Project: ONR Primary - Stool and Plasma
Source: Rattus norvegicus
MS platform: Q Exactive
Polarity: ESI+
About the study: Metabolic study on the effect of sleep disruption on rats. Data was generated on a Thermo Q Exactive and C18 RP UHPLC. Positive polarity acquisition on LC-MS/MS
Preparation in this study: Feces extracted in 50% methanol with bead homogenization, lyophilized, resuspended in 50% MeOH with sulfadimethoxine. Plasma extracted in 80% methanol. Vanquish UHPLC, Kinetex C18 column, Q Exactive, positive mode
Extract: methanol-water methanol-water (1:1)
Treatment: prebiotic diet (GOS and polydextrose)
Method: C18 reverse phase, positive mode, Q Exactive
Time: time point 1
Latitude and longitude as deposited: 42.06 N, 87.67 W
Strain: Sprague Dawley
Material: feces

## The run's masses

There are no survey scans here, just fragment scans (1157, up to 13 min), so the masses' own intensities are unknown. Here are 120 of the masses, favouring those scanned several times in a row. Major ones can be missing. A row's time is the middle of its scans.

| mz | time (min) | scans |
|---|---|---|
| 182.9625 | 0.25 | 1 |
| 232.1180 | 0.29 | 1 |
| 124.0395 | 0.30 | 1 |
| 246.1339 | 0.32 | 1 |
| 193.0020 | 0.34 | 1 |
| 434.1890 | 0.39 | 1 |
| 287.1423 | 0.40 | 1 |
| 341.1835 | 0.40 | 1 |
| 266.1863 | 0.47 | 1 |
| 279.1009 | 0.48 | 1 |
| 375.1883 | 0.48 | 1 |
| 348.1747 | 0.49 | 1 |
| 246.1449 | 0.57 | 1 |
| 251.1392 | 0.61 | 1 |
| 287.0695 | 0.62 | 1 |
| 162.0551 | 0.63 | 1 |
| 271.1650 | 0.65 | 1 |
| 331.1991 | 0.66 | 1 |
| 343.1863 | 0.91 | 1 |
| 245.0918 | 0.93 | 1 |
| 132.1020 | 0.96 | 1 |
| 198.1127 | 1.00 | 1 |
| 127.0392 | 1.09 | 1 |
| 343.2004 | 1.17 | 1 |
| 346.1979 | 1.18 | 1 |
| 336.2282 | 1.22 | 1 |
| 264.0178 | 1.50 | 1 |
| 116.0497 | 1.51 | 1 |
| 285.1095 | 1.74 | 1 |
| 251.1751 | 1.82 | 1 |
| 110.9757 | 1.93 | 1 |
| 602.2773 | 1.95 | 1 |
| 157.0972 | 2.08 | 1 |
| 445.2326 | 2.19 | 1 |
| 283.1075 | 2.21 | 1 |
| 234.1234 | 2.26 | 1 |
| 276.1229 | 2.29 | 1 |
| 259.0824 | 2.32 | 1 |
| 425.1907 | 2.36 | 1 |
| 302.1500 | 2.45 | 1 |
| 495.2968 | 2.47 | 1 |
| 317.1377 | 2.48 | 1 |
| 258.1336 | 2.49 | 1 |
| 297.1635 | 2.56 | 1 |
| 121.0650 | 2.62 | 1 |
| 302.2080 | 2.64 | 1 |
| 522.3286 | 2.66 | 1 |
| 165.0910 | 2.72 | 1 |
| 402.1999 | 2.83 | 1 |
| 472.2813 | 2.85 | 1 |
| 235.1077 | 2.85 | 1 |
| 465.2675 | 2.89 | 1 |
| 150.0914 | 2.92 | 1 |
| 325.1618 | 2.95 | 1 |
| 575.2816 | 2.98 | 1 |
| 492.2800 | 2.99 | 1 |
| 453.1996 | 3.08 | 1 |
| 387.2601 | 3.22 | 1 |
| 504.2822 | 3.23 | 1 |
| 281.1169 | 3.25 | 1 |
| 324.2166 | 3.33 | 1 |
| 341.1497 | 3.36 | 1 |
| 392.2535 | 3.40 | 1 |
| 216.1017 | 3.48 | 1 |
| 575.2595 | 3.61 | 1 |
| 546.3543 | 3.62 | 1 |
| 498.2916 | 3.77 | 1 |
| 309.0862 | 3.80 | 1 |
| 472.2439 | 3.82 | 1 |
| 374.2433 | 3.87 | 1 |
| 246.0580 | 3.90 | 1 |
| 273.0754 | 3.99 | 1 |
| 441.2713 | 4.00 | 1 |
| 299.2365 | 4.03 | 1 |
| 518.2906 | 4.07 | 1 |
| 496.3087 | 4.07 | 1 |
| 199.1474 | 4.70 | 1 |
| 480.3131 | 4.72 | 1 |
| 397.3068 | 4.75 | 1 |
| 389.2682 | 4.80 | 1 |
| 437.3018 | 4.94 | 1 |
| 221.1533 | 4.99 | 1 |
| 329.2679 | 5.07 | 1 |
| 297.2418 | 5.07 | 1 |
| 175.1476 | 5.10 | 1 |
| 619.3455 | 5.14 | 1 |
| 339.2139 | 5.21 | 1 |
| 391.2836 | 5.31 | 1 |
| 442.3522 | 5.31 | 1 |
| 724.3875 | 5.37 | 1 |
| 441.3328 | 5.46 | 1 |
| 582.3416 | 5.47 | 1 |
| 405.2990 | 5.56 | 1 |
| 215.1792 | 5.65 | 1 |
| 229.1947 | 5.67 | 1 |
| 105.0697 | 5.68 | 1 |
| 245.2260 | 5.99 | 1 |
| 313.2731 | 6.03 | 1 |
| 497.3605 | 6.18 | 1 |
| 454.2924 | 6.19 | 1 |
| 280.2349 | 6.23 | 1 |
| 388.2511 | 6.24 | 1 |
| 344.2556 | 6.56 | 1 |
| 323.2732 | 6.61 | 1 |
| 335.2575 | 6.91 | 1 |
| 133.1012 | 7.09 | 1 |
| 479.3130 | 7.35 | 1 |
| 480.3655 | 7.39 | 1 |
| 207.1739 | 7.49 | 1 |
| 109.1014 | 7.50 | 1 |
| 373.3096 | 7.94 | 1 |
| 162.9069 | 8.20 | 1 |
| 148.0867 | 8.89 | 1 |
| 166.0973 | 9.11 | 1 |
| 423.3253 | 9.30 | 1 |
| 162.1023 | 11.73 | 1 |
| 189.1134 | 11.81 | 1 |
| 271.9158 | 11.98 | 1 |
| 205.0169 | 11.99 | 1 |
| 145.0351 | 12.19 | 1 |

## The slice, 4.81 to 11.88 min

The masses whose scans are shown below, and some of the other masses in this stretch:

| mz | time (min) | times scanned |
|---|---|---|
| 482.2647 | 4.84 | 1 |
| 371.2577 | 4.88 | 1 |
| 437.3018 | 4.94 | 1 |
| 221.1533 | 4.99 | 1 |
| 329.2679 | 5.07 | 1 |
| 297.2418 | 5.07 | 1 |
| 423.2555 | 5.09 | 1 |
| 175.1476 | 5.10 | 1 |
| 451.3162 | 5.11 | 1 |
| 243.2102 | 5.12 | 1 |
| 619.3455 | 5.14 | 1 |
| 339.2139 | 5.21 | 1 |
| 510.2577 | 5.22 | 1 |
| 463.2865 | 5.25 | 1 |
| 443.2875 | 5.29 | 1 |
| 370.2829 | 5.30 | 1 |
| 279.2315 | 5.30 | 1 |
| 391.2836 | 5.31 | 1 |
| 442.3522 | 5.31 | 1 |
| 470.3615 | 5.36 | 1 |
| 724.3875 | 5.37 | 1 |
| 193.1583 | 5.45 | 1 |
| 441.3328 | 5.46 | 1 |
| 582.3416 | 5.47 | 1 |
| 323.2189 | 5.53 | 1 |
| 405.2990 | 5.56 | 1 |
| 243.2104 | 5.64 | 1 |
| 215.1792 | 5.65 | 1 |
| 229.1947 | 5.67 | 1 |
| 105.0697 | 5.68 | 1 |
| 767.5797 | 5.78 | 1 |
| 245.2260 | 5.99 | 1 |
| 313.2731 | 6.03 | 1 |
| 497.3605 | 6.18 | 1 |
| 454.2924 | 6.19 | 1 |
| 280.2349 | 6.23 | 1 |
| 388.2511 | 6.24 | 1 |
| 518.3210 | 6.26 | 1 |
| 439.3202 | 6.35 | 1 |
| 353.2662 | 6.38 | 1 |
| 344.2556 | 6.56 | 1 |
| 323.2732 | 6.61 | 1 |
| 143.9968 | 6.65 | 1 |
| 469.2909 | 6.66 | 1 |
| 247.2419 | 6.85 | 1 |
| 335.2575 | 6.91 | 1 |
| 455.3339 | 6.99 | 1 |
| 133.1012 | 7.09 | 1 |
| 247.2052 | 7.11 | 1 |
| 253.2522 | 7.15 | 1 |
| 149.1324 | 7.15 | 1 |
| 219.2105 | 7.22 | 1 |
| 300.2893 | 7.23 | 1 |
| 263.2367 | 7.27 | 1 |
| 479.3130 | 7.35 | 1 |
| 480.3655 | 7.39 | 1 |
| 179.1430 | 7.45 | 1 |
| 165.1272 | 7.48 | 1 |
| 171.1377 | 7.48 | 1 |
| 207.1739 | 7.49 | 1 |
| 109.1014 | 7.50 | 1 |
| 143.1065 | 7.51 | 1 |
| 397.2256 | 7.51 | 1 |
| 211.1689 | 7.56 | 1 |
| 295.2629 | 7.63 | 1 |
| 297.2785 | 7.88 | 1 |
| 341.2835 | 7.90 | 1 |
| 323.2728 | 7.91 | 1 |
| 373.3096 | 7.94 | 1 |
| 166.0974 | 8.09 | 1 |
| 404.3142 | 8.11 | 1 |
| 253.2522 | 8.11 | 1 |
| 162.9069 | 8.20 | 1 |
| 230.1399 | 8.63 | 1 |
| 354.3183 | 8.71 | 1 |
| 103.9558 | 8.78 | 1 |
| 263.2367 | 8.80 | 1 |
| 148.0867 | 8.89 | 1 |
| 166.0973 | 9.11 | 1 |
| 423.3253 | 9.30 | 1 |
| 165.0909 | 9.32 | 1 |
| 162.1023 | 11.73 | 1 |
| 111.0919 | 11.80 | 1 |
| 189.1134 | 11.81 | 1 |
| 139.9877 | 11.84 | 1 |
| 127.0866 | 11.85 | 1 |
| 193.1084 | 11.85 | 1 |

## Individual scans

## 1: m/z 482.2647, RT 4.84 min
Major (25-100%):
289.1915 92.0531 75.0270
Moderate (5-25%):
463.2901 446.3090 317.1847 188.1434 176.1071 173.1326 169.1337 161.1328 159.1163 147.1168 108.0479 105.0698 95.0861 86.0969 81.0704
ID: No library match. No formula scored well. Low-mass fragments fit 173.1326 C13H17+, 161.1328 C12H17+, 147.1168 C11H15+, 105.0698 C8H9+, 95.0861 C7H11+, 86.0969 C5H12N+, 81.0704 C6H9+. Commonly read as 86.0969 (leucine or isoleucine immonium), though other structures fit.

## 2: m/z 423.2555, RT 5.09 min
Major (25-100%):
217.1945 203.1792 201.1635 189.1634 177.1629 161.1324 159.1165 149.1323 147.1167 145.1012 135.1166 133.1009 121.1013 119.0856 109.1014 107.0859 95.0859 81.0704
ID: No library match. Candidate ion formulas, none certain: C24H39O4S+, score 0.31. Low-mass fragments fit 161.1324 C12H17+, 159.1165 C12H15+, 149.1323 C11H17+, 147.1167 C11H15+, 145.1012 C11H13+, 135.1166 C10H15+, 133.1009 C10H13+, 121.1013 C9H13+, 119.0856 C9H11+, 109.1014 C8H13+, 107.0859 C8H11+, 95.0859 C7H11+, 81.0704 C6H9+.

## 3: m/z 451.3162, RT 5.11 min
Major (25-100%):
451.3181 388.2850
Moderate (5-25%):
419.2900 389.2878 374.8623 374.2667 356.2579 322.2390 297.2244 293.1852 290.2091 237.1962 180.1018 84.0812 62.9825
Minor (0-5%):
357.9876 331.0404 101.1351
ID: Ion formula probably C25H43N2O5+. Another ion of the same compound would help confirm this.
Peak assignments: 84.0812 C5H10N+; 180.1018 C10H14NO2+; 237.1962 C14H25N2O+; 293.1852 C16H25N2O3+; 322.2390 C19H32NO3+; 356.2579 C23H34NO2+; 388.2850 C24H38NO3+ (CH5NO2 lost); 419.2900 C24H39N2O4+ (CH4O lost); 451.3181 precursor

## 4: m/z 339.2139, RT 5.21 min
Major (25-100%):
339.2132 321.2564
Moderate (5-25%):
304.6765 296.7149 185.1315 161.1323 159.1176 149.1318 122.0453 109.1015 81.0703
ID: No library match. No formula scored well. Low-mass fragments fit 161.1323 C12H17+, 159.1176 C12H15+, 109.1015 C8H13+, 81.0703 C6H9+.

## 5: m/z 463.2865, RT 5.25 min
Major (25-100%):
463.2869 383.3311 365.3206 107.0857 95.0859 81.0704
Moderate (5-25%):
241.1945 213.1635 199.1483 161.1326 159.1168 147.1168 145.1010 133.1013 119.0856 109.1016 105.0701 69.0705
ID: Likely formula C27H46O6S ([M+H-2H2O]+, ion C27H43O4S+). Likely class: Steroids and steroid derivatives.
Peak assignments: 69.0705 C5H9+; 81.0704 C6H9+; 95.0859 C7H11+; 105.0701 C8H9+; 107.0857 C8H11+; 109.1016 C8H13+; 119.0856 C9H11+; 133.1013 C10H13+; 145.1010 C11H13+; 147.1168 C11H15+; 159.1168 C12H15+; 161.1326 C12H17+; 199.1483 C15H19+; 213.1635 C16H21+; 241.1945 C18H25+; 365.3206 C27H41+ (H2O4S lost); 383.3311 C27H43O+ (SO3 lost); 463.2869 precursor

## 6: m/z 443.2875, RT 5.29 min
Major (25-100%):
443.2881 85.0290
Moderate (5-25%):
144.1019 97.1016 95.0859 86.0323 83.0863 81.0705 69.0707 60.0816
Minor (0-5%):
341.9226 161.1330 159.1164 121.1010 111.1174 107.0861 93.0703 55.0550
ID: Likely formula C24H40N2O4 ([M+Na]+, ion C24H40N2NaO4+). Another ion of the same compound would help confirm this.
Peak assignments: 60.0816 C3H10N+; 69.0707 C5H9+; 81.0705 C6H9+; 83.0863 C6H11+; 85.0290 C4H5O2+; 93.0703 C7H9+; 95.0859 C7H11+; 97.1016 C7H13+; 144.1019 C7H14NO2+; 443.2881 precursor

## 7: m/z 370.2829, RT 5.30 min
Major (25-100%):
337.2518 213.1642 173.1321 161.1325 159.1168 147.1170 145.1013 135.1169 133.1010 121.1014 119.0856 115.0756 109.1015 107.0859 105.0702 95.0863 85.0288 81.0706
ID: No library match. No formula scored well. Low-mass fragments fit 173.1321 C13H17+, 161.1325 C12H17+, 159.1168 C12H15+, 147.1170 C11H15+, 145.1013 C11H13+, 135.1169 C10H15+, 133.1010 C10H13+, 121.1014 C9H13+, 119.0856 C9H11+, 115.0756 C6H11O2+, 109.1015 C8H13+, 107.0859 C8H11+, 105.0702 C8H9+, 95.0863 C7H11+, 85.0288 C4H5O2+, 81.0706 C6H9+.

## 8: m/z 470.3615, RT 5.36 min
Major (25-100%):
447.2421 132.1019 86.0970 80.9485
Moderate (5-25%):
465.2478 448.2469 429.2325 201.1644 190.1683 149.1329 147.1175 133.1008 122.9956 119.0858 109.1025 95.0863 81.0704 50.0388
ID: Likely formula C30H51NO5 ([M+H-2H2O]+, ion C30H48NO3+). Some main peaks are unassigned, so the spectrum may be mixed.

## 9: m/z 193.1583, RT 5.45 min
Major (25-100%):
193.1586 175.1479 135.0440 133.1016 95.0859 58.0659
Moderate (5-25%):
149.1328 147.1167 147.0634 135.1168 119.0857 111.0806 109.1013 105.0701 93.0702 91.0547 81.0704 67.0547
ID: Likely formula C13H20O ([M+H]+, ion C13H21O+).
Peak assignments: 67.0547 C5H7+; 81.0704 C6H9+; 91.0547 C7H7+; 93.0702 C7H9+; 95.0859 C7H11+ (C6H10O lost); 105.0701 C8H9+ (C5H12O lost); 109.1013 C8H13+ (C5H8O lost); 111.0806 C7H11O+ (C6H10 lost); 119.0857 C9H11+ (C4H10O lost); 133.1016 C10H13+ (C3H8O lost); 135.1168 C10H15+ (C3H6O lost); 147.1167 C11H15+ (C2H6O lost); 149.1328 C11H17+ (C2H4O lost); 175.1479 C13H19+ (H2O lost); 193.1586 precursor

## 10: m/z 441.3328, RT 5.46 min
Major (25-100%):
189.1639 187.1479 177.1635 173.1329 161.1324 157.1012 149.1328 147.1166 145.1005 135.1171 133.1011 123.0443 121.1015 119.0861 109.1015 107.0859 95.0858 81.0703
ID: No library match. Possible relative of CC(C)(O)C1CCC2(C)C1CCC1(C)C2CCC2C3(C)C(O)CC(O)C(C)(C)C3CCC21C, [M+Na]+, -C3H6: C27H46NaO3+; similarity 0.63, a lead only. Candidate ion formulas, none certain: C24H45N2O5+, score 0.84. If right, neutral C24H44N2O5, [M+H]+. Under C24H45N2O5+: fragment formulas: 189.1639 C14H21+, 187.1479 C14H19+, 177.1635 C13H21+, 173.1329 C13H17+, 161.1324 C12H17+, 157.1012 C12H13+, 149.1328 C11H17+, 147.1166 C11H15+, 145.1005 C11H13+, 135.1171 C10H15+, 133.1011 C10H13+, 123.0443 C7H7O2+, 121.1015 C9H13+, 119.0861 C9H11+, 109.1015 C8H13+, 107.0859 C8H11+, 95.0858 C7H11+, 81.0703 C6H9+.

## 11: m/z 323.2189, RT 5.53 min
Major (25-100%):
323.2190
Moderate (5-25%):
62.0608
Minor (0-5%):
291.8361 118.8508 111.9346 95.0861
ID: The ion is C17H32NaO4+. Another ion of the same compound would help confirm this.

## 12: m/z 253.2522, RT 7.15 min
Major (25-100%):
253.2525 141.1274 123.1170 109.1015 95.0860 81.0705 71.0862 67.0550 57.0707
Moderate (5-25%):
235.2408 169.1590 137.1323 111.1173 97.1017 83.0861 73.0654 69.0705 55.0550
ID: The ion is C17H33O+. Likely class: Fatty Acyls.
Peak assignments: 55.0550 C4H7+; 57.0707 C4H9+; 67.0550 C5H7+; 69.0705 C5H9+; 71.0862 C5H11+; 73.0654 C4H9O+; 81.0705 C6H9+; 83.0861 C6H11+; 95.0860 C7H11+; 97.1017 C7H13+; 109.1015 C8H13+; 111.1173 C8H15+; 123.1170 C9H15+; 137.1323 C10H17+; 141.1274 C9H17O+; 169.1590 C11H21O+ (C6H12 lost); 253.2525 precursor

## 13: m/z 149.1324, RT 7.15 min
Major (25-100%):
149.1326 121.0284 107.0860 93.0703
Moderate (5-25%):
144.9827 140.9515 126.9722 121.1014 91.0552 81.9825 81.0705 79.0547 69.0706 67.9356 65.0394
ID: The ion is C11H17+.
Peak assignments: 65.0394 C5H5+ (C6H12 lost); 69.0706 C5H9+ (C6H8 lost); 79.0547 C6H7+ (C5H10 lost); 81.0705 C6H9+ (C5H8 lost); 91.0552 C7H7+ (C4H10 lost); 93.0703 C7H9+ (C4H8 lost); 107.0860 C8H11+ (C3H6 lost); 121.1014 C9H13+ (C2H4 lost); 149.1326 precursor

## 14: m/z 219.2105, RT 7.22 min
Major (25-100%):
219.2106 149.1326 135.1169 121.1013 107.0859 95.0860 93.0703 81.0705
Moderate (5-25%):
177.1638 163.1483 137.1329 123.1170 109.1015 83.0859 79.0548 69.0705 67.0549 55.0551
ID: The ion is C16H27+.
Peak assignments: 55.0551 C4H7+; 67.0549 C5H7+; 69.0705 C5H9+; 79.0548 C6H7+; 81.0705 C6H9+; 83.0859 C6H11+; 93.0703 C7H9+; 95.0860 C7H11+; 107.0859 C8H11+; 109.1015 C8H13+; 121.1013 C9H13+ (C7H14 lost); 123.1170 C9H15+ (C7H12 lost); 135.1169 C10H15+ (C6H12 lost); 137.1329 C10H17+ (C6H10 lost); 149.1326 C11H17+ (C5H10 lost); 163.1483 C12H19+ (C4H8 lost); 177.1638 C13H21+ (C3H6 lost); 219.2106 precursor

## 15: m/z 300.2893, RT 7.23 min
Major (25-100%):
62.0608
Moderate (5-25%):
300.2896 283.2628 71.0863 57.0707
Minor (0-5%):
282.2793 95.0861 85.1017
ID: Level 2: Palmitoylethanolamide | C18H37NO2 | [M+H]+ | CCCCCCCCCCCCCCCC(=O)NCCO Lipid shorthand: NAE 16:0. The spectrum does not place double bonds or branches. (Carboximidic acids and derivatives).
Peak assignments: 57.0707 C4H9+; 62.0608 C2H8NO+; 71.0863 C5H11+; 85.1017 C6H13+; 95.0861 C7H11+; 282.2793 C18H36NO+ (H2O lost); 283.2628 C18H35O2+ (NH3 lost); 300.2896 precursor

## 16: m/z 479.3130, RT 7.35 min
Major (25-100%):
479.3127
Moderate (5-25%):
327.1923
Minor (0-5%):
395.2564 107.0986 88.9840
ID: Ion formula probably C29H44NaO4+.
Peak assignments: 327.1923 C19H28NaO3+; 395.2564 C24H36NaO3+ (C5H8O lost); 479.3127 precursor

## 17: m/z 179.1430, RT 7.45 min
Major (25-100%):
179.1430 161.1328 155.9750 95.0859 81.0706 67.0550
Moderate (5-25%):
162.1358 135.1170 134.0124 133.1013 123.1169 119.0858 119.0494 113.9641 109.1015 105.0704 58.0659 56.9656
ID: The ion is C12H19O+.
Peak assignments: 67.0550 C5H7+; 81.0706 C6H9+ (C6H10O lost); 95.0859 C7H11+ (C5H8O lost); 105.0704 C8H9+ (C4H10O lost); 109.1015 C8H13+ (C4H6O lost); 119.0858 C9H11+ (C3H8O lost); 123.1169 C9H15+ (C3H4O lost); 133.1013 C10H13+ (C2H6O lost); 135.1170 C10H15+ (C2H4O lost); 161.1328 C12H17+ (H2O lost); 179.1430 precursor

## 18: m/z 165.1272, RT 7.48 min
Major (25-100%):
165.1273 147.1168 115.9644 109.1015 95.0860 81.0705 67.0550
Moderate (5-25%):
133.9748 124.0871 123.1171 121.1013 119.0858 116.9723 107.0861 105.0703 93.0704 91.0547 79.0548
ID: The ion is C11H17O+.
Peak assignments: 67.0550 C5H7+ (C6H10O lost); 79.0548 C6H7+ (C5H10O lost); 81.0705 C6H9+ (C5H8O lost); 91.0547 C7H7+ (C4H10O lost); 93.0704 C7H9+ (C4H8O lost); 95.0860 C7H11+ (C4H6O lost); 105.0703 C8H9+ (C3H8O lost); 107.0861 C8H11+ (C3H6O lost); 109.1015 C8H13+ (C3H4O lost); 119.0858 C9H11+ (C2H6O lost); 121.1013 C9H13+ (C2H4O lost); 123.1171 C9H15+ (C2H2O lost); 147.1168 C11H15+ (H2O lost); 165.1273 precursor

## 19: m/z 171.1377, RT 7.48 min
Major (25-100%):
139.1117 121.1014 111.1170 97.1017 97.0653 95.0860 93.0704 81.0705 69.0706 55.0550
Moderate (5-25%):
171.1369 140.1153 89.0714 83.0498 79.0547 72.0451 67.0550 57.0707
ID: A weak lead: FA 9:1 methyl ester, C10H18O2, [M+H]+.
Peak assignments: 55.0550 C4H7+; 57.0707 C4H9+; 67.0550 C5H7+; 69.0706 C5H9+; 79.0547 C6H7+; 81.0705 C6H9+ (C4H10O2 lost); 83.0498 C5H7O+ (C5H12O lost); 93.0704 C7H9+; 95.0860 C7H11+ (C3H8O2 lost); 97.0653 C6H9O+ (C4H10O lost); 97.1017 C7H13+ (C3H6O2 lost); 111.1170 C8H15+ (C2H4O2 lost); 121.1014 C9H13+; 139.1117 C9H15O+ (CH4O lost); 171.1369 precursor

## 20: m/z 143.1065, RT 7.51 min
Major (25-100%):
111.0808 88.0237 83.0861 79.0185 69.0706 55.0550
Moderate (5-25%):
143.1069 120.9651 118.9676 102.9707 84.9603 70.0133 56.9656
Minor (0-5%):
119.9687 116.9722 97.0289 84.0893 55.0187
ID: Ion formula probably C8H15O2+. The call may need more than this one scan.
Peak assignments: 55.0187 C3H3O+ (C5H12O lost); 55.0550 C4H7+ (C4H8O2 lost); 69.0706 C5H9+ (C3H6O2 lost); 83.0861 C6H11+ (C2H4O2 lost); 111.0808 C7H11O+ (CH4O lost); 143.1069 precursor

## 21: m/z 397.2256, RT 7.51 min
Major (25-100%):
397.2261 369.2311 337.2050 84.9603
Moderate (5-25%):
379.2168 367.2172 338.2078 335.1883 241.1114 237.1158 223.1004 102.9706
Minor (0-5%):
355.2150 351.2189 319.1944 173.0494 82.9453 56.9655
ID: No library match. No formula scored well. Mass differences fit H2O to 379.2168, CO to 369.2311, CH2O to 367.2172, C2H4O2 to 337.2050.

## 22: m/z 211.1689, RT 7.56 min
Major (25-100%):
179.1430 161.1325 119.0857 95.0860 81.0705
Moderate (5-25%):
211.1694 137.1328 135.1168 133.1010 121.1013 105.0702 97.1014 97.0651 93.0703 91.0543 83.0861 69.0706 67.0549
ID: A weak lead: FA 12:2 methyl ester, C13H22O2, [M+H]+.
Peak assignments: 67.0549 C5H7+; 69.0706 C5H9+; 81.0705 C6H9+; 83.0861 C6H11+; 91.0543 C7H7+; 93.0703 C7H9+; 95.0860 C7H11+; 97.0651 C6H9O+; 97.1014 C7H13+; 105.0702 C8H9+; 121.1013 C9H13+ (C4H10O2 lost); 133.1010 C10H13+; 135.1168 C10H15+ (C3H8O2 lost); 137.1328 C10H17+ (C3H6O2 lost); 161.1325 C12H17+; 179.1430 C12H19O+ (CH4O lost); 211.1694 precursor

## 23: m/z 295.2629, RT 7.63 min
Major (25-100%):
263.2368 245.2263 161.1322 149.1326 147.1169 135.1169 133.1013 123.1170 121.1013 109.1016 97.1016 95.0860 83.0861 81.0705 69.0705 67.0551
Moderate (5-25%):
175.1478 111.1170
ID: A weak lead: FA 18:1;O methyl ester, C19H36O3, [M+H-H2O]+.
Peak assignments: 67.0551 C5H7+; 69.0705 C5H9+; 81.0705 C6H9+; 83.0861 C6H11+; 95.0860 C7H11+; 97.1016 C7H13+; 109.1016 C8H13+; 111.1170 C8H15+; 121.1013 C9H13+; 123.1170 C9H15+; 133.1013 C10H13+; 135.1169 C10H15+; 147.1169 C11H15+; 149.1326 C11H17+; 161.1322 C12H17+; 245.2263 C18H29+; 263.2368 C18H31O+ (CH4O lost)

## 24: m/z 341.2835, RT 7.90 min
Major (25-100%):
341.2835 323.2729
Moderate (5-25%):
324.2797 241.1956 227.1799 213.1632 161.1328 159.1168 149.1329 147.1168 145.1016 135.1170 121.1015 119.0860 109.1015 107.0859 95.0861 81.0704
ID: The ion is C24H37O+. Likely class: Steroids and steroid derivatives.
Peak assignments: 81.0704 C6H9+; 95.0861 C7H11+; 107.0859 C8H11+; 109.1015 C8H13+; 119.0860 C9H11+; 121.1015 C9H13+; 135.1170 C10H15+; 145.1016 C11H13+; 147.1168 C11H15+; 149.1329 C11H17+; 159.1168 C12H15+; 161.1328 C12H17+; 213.1632 C16H21+; 227.1799 C17H23+; 241.1956 C18H25+; 323.2729 C24H35+ (H2O lost); 341.2835 precursor

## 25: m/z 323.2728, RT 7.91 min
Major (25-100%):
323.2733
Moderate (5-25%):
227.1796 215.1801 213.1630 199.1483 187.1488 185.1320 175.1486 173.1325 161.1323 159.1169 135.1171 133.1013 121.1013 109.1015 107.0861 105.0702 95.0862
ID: The ion is C24H35+.
Peak assignments: 95.0862 C7H11+; 105.0702 C8H9+; 107.0861 C8H11+; 109.1015 C8H13+; 121.1013 C9H13+; 133.1013 C10H13+; 135.1171 C10H15+; 159.1169 C12H15+; 161.1323 C12H17+; 173.1325 C13H17+; 175.1486 C13H19+; 185.1320 C14H17+; 187.1488 C14H19+; 199.1483 C15H19+; 215.1801 C16H23+; 227.1796 C17H23+ (C7H12 lost); 323.2733 precursor

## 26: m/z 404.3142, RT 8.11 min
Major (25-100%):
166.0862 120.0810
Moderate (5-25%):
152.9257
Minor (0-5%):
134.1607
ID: [M+H]+ of C25H41NO3; probably Phe-C16:0, CCCCCCCCCCCCCCCC(=O)NC(Cc1ccccc1)C(=O)O or a near isomer. Likely class: Carboxylic acids and derivatives.
Peak assignments: 120.0810 C8H10N+; 166.0862 C9H12NO2+
Candidates for C25H41NO3 [M+H]+, with the chance of each: 0.46 Phe-C16:0, CCCCCCCCCCCCCCCC(=O)NC(Cc1ccccc1)C(=O)O; 0.54 something else

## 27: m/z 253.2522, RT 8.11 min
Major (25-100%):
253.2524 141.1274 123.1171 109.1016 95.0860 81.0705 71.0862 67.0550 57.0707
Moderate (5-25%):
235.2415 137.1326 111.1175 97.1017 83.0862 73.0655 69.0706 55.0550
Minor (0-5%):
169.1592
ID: The ion is C17H33O+. Likely class: Fatty Acyls.
Peak assignments: 55.0550 C4H7+; 57.0707 C4H9+; 67.0550 C5H7+; 69.0706 C5H9+; 71.0862 C5H11+; 73.0655 C4H9O+; 81.0705 C6H9+; 83.0862 C6H11+; 95.0860 C7H11+; 97.1017 C7H13+; 109.1016 C8H13+; 111.1175 C8H15+; 123.1171 C9H15+; 137.1326 C10H17+; 141.1274 C9H17O+; 169.1592 C11H21O+ (C6H12 lost); 235.2415 C17H31+ (H2O lost); 253.2524 precursor

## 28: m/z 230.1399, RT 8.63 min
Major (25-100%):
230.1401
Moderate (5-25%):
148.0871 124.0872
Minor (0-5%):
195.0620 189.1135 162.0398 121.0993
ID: The ion is C12H16N5+.
Peak assignments: 124.0872 C6H10N3+; 148.0871 C8H10N3+ (C4H6N2 lost); 189.1135 C10H13N4+ (C2H3N lost); 230.1401 precursor

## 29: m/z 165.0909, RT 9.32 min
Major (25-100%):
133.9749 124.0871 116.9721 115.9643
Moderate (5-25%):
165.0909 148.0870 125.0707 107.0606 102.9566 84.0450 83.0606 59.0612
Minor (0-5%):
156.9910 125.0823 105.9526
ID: Ion formula probably C10H13O2+. The call may need more than this one scan. Some main peaks are unassigned, so the spectrum may be mixed.

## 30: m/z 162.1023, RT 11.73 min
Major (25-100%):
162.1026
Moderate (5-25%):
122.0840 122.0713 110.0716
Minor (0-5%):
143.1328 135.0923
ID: Likely formula C9H11N3 ([M+H]+, ion C9H12N3+).
Peak assignments: 110.0716 C5H8N3+ (C4H4 lost); 122.0713 C6H8N3+ (C3H4 lost); 122.0840 C7H10N2+•; 135.0923 C8H11N2+ (HCN lost); 162.1026 precursor
Candidates for C9H11N3 [M+H]+, with the chance of each: 0.12 N-but-3-ynyl-6-methylpyridazin-3-amine, C#CCCNc1ccc(C)nn1; 0.05 2-N-but-3-ynylpyridine-2,3-diamine, C#CCCNc1ncccc1N; 0.83 something else

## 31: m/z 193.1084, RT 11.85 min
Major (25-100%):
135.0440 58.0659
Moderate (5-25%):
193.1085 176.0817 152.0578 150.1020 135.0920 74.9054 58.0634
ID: Ion formula probably C9H13N4O+. Another ion of the same compound would help confirm this.

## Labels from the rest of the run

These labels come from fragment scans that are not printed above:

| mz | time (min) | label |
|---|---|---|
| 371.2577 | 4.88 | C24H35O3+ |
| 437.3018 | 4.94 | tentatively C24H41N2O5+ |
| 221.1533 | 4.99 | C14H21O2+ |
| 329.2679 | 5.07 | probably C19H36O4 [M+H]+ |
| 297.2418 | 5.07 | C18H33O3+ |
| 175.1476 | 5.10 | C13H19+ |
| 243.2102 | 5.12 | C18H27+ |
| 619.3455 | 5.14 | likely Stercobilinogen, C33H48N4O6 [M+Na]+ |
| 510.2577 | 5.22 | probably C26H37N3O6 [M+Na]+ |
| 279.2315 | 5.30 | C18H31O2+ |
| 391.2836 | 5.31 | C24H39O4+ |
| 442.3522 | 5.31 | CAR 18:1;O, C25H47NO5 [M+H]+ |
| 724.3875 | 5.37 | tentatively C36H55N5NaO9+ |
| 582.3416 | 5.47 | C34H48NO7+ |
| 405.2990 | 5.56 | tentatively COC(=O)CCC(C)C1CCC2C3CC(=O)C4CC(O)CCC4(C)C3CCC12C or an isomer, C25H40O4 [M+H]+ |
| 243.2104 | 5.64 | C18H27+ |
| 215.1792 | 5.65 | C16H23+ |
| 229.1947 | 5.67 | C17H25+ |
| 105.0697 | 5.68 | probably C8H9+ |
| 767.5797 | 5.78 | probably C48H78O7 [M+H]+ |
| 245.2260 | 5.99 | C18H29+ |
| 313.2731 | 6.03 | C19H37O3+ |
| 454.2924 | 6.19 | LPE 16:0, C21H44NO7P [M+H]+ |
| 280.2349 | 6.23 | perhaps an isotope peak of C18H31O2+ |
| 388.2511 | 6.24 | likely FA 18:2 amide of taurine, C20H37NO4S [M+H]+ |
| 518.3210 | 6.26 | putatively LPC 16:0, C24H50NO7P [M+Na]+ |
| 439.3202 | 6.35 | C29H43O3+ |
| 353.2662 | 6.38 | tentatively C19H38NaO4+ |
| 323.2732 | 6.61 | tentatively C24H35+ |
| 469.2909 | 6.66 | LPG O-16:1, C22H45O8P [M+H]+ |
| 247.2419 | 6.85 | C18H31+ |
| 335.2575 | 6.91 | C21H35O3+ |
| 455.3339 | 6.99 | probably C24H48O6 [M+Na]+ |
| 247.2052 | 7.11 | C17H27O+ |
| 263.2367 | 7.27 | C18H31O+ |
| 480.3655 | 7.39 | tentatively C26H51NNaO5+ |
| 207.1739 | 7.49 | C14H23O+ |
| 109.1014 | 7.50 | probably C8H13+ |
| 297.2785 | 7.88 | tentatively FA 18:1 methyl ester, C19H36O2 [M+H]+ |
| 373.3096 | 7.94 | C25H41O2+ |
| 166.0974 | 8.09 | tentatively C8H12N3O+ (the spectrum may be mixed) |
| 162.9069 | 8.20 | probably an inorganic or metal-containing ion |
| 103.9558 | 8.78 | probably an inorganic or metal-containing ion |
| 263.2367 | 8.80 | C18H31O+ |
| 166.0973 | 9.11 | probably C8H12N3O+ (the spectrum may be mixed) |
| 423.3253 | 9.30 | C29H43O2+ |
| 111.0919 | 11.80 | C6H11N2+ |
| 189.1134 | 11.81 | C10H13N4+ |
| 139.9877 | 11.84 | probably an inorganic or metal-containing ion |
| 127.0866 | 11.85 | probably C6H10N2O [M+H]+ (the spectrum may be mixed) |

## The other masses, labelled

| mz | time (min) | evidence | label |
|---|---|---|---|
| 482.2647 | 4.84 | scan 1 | unknown |
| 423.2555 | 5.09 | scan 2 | unknown |
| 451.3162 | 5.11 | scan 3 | tentatively C25H43N2O5+ |
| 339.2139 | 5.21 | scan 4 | unknown |
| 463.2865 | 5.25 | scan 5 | probably C27H46O6S [M+H-2H2O]+ |
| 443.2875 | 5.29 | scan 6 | probably C24H40N2O4 [M+Na]+ |
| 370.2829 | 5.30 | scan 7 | unknown |
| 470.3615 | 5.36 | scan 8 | probably C30H51NO5 [M+H-2H2O]+ (the spectrum may be mixed) |
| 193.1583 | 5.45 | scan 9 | probably C13H20O [M+H]+ |
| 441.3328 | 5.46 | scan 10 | unknown |
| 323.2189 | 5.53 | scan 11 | probably C17H32NaO4+ |
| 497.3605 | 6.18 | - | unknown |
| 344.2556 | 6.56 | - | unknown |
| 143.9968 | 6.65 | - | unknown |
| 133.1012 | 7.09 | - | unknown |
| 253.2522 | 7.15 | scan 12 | C17H33O+ |
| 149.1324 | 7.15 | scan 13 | C11H17+ |
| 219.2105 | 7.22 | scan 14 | C16H27+ |
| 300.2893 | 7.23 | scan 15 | putatively Palmitoylethanolamide or an isomer, C18H37NO2 [M+H]+ |
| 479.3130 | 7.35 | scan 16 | tentatively C29H44NaO4+ |
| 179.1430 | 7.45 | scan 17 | C12H19O+ |
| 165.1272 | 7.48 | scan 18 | C11H17O+ |
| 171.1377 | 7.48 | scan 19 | tentatively FA 9:1 methyl ester, C10H18O2 [M+H]+ |
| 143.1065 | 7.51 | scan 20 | tentatively C8H15O2+ |
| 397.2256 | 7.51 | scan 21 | unknown |
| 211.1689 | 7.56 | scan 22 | tentatively FA 12:2 methyl ester, C13H22O2 [M+H]+ |
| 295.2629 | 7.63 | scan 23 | tentatively FA 18:1;O methyl ester, C19H36O3 [M+H-H2O]+ |
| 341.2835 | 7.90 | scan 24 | C24H37O+ |
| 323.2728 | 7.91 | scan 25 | C24H35+ |
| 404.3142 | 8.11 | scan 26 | likely Phe-C16:0 or an isomer, C25H41NO3 [M+H]+ |
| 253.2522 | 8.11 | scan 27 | C17H33O+ |
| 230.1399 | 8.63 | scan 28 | C12H16N5+ |
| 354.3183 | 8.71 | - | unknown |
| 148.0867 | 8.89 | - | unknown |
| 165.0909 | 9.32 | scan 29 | tentatively C10H13O2+ (the spectrum may be mixed) |
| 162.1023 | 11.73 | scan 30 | probably C9H11N3 [M+H]+ |
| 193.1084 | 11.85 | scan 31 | tentatively C9H13N4O+ |